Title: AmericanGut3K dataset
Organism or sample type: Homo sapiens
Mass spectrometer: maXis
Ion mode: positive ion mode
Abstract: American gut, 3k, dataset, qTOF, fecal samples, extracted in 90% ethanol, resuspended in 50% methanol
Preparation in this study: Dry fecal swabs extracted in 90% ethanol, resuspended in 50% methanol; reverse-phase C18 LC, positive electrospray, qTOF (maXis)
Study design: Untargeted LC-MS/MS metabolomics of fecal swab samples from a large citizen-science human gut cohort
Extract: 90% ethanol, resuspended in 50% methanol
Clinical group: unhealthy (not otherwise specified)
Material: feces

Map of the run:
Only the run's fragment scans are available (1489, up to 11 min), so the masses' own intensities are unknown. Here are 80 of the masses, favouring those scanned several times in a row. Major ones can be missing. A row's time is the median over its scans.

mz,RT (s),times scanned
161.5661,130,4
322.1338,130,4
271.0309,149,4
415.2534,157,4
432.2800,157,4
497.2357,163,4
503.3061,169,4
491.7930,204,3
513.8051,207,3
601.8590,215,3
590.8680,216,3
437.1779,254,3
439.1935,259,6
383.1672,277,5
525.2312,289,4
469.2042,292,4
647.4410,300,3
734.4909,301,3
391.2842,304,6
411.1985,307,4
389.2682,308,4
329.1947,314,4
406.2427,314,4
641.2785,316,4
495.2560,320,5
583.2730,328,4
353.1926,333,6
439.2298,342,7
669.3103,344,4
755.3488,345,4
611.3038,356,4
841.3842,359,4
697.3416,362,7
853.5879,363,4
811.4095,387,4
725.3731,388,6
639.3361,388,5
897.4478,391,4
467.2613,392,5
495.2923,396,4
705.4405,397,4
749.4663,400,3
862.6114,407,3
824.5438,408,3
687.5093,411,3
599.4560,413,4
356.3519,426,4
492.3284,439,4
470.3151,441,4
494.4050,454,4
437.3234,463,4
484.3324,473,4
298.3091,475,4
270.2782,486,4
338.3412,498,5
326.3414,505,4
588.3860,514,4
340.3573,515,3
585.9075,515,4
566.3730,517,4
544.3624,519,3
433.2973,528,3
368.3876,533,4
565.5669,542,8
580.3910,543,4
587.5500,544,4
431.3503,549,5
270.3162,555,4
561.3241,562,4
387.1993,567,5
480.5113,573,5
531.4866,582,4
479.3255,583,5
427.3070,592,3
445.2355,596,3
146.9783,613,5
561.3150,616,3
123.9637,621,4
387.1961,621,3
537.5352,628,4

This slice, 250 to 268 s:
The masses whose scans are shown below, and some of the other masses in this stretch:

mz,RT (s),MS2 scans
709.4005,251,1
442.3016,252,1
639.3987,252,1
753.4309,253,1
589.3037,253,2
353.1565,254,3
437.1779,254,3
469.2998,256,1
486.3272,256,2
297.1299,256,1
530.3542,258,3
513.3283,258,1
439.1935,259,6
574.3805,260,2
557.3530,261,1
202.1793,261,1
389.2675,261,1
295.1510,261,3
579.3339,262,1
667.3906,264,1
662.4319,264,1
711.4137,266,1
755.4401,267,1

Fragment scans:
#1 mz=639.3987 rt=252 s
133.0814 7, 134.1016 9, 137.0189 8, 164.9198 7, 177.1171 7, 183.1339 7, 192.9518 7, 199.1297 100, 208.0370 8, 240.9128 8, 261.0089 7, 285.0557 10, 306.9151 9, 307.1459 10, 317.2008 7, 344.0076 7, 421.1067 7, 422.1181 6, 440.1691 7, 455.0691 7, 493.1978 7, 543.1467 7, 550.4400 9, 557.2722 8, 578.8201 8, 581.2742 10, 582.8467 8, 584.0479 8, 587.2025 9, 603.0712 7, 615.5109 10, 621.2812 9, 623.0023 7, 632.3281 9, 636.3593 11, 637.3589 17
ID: Best ion formula, uncertain: C31H59O13+. A better scan would help confirm this. Some main peaks are unassigned, so the spectrum may be mixed.

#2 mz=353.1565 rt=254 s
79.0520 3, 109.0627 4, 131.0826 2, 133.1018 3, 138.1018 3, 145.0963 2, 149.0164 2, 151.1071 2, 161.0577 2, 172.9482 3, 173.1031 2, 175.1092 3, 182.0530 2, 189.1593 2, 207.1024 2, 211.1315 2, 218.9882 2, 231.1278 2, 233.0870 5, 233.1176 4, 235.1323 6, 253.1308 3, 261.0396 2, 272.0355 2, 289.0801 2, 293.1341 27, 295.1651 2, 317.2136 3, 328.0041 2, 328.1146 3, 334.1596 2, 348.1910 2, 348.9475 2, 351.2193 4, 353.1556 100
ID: Best ion formula, uncertain: C16H26NaO7+. Estimated probability 0.82.
Annotated peaks: 109.0627: C5H10NaO+ | 133.1018: C10H13+ | 161.0577: C8H10NaO2+ | 175.1092: C10H16NaO+ | 207.1024: C12H15O3+ | 211.1315: C12H19O3+ | 233.1176: C14H17O3+ | 235.1323: C14H19O3+ | 293.1341: C14H22NaO5+ (C2H4O2 lost) | 353.1556: C16H26NaO7+ precursor

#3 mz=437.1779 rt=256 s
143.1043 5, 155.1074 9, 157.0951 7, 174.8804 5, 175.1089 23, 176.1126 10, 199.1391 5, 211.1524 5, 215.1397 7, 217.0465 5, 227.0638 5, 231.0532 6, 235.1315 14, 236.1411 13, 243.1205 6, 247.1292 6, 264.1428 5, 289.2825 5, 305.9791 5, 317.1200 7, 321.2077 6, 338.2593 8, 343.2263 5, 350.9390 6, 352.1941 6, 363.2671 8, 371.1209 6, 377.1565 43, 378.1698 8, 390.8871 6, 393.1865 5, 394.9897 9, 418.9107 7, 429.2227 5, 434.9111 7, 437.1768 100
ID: Best ion formula, uncertain: C20H30NaO9+.

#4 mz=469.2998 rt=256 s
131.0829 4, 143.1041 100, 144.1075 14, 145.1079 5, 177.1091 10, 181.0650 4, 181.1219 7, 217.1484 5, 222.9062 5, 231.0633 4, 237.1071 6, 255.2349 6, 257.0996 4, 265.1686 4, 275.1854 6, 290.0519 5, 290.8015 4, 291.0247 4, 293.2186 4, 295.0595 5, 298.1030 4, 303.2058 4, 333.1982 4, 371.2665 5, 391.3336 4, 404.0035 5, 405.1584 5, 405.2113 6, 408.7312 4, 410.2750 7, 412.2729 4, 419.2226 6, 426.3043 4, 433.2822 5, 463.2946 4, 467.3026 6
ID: Best ion formula, uncertain: C22H45O10+. A better scan would help confirm this. Some main peaks are unassigned, so the spectrum may be mixed.

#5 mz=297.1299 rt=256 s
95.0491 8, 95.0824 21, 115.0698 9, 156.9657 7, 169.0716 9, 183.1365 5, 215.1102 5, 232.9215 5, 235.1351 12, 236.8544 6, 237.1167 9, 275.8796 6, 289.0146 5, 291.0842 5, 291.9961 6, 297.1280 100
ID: Best ion formula, uncertain: C13H22NaO6+. A better scan would help confirm this.

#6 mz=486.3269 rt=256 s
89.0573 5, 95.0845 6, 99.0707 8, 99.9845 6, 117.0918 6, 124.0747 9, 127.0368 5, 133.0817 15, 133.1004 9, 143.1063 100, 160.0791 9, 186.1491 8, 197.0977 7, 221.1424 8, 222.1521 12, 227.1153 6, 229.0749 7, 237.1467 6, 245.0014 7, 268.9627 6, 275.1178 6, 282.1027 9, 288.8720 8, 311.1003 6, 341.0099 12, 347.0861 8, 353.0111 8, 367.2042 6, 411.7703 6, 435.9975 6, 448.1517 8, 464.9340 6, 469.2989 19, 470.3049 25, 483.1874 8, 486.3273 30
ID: Ion C22H48NO10+, likely [M+NH4]+ of C22H44O10; structure open. A better scan would help confirm this. Estimated probability 0.93.
Chance of each structure for C22H44O10 [M+NH4]+: CCCCCC(=O)OCCOCCOCCOCCOCCOCCOCCOCCO, p=0.41 | none of these, p=0.59
Annotated peaks: 95.0845: C7H11+ | 117.0918: C6H13O2+ | 133.1004: C10H13+ | 143.1063: C8H15O2+ | 186.1491: C10H20NO2+ | 237.1467: C14H21O3+ | 469.2989: C22H45O10+ (NH3 lost) | 486.3273: C22H48NO10+ precursor

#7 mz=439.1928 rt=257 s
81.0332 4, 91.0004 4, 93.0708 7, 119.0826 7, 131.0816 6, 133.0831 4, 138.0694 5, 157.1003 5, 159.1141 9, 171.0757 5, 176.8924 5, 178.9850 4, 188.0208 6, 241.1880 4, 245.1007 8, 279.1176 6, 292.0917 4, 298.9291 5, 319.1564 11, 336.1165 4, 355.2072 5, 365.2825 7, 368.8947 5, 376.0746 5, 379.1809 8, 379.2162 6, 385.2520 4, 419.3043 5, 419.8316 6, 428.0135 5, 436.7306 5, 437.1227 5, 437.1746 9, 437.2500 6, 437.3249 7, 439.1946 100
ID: Best ion formula, uncertain: C20H32NaO9+. A better scan would help confirm this.

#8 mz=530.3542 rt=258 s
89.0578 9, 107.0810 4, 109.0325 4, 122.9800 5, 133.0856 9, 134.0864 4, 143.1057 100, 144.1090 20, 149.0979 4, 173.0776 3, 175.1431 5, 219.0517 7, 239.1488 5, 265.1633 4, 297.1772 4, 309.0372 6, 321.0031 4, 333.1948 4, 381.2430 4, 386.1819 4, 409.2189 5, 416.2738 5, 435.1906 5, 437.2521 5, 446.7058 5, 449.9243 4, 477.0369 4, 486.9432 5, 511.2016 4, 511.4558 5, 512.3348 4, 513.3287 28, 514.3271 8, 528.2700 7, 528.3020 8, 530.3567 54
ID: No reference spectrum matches. Ranked ion formulas (unconfirmed): C28H49N3NaO5+ 0.08. Losses from the precursor: NH3 to 513.3287.

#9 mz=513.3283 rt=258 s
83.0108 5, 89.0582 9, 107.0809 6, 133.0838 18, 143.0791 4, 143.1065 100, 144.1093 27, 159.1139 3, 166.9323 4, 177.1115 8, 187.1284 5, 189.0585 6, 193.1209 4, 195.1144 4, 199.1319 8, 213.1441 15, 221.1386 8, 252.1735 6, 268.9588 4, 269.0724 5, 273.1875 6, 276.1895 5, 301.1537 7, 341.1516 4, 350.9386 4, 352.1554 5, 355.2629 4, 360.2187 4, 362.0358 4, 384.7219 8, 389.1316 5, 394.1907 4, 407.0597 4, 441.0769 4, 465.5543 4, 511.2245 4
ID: Best ion formula, uncertain: C24H49O11+. A better scan would help confirm this. Estimated probability 0.82.
Annotated peaks: 143.1065: C8H15O2+ | 177.1115: C8H17O4+ | 193.1209: C12H17O2+ | 199.1319: C11H19O3+ | 221.1386: C10H21O5+

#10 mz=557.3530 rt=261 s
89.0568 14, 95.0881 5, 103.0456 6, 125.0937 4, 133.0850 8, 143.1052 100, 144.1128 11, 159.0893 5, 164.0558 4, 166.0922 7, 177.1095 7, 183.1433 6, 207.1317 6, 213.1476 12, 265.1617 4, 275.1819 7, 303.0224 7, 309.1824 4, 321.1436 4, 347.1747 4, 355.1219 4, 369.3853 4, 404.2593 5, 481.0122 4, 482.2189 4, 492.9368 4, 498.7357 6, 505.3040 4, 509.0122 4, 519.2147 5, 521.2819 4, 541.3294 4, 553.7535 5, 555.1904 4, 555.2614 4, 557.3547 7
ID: Ion formula C26H53O12+; adduct and structure open. A better scan would help confirm this.

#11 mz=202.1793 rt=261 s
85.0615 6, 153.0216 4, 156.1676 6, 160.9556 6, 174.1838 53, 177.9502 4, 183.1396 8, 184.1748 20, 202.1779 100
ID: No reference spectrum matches. Formula: undetermined. Losses from the precursor: CO to 174.1838. By mass alone: 174.1838 C10H24NO+.

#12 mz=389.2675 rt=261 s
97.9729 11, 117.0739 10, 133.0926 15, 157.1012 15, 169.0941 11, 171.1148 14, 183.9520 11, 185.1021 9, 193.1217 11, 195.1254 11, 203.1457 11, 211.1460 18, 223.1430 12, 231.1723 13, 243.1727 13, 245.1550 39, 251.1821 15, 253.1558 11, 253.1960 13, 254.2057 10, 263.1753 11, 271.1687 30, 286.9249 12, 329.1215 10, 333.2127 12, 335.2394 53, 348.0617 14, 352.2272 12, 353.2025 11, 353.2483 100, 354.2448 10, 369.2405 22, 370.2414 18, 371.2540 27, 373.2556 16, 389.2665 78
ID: Ion formula C24H37O4+; adduct and structure open. A better scan would help confirm this.

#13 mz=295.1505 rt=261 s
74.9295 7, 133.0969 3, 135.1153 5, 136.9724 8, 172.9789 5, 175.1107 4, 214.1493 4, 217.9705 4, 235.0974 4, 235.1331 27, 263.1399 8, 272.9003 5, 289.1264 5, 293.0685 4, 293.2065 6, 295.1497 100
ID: Best ion formula, uncertain: C14H24NaO5+. A better scan would help confirm this.

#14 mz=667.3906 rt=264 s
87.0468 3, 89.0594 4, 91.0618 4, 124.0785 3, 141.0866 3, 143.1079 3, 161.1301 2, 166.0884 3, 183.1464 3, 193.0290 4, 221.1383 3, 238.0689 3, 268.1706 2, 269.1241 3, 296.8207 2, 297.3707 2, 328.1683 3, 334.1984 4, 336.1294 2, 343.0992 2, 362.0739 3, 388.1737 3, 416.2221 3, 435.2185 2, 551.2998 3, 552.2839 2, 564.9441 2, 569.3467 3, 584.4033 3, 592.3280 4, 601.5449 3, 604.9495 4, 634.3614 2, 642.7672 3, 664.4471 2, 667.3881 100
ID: Best ion formula, uncertain: C30H60NaO14+. Another ion of the same compound would help confirm this.

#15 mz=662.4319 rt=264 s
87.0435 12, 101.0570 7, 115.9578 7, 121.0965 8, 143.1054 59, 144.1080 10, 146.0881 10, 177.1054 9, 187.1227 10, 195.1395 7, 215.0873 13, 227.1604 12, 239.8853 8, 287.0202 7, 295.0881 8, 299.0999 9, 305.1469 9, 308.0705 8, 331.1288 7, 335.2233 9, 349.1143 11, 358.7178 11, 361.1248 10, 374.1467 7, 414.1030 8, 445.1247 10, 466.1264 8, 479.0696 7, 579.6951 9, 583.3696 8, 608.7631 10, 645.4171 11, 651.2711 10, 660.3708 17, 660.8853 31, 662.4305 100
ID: Ion formula C30H64NO14+; adduct and structure open. A better scan would help confirm this.

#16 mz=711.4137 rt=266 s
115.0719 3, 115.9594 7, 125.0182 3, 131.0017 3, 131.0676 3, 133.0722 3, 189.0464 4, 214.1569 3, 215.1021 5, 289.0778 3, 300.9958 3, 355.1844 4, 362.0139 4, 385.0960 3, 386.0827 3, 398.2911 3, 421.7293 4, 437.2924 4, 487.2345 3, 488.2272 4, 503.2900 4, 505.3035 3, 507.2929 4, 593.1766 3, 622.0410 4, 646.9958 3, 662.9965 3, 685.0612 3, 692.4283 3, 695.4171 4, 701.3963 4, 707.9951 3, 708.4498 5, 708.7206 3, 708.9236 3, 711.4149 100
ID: Best ion formula, uncertain: C32H64NaO15+. Another ion of the same compound would help confirm this.

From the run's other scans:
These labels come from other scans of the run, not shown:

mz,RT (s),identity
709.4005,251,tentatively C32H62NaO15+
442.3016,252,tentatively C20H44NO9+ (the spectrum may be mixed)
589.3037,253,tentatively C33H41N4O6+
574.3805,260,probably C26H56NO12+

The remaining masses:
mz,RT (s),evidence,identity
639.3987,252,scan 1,tentatively C31H59O13+ (the spectrum may be mixed)
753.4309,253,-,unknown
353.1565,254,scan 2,tentatively C16H26NaO7+
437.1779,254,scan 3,tentatively C20H30NaO9+
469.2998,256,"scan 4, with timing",probably [M+H]+ of the molecule that gives 486.3272 (C22H44O10)
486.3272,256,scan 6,probably C22H44O10 [M+NH4]+
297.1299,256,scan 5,tentatively C13H22NaO6+
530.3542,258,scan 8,unknown
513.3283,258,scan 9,tentatively C24H49O11+
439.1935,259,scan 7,tentatively C20H32NaO9+
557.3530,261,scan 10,probably C26H53O12+
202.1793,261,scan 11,unknown
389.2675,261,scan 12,probably C24H37O4+
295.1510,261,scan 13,tentatively C14H24NaO5+
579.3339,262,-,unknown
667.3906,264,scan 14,tentatively C30H60NaO14+
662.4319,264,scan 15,probably C30H64NO14+
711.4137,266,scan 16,tentatively C32H64NaO15+
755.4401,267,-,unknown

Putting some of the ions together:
- At 256 s, 2 masses probably come from one molecule, C22H44O10: 486.3272 [M+NH4]+ and 469.2998 [M+H]+.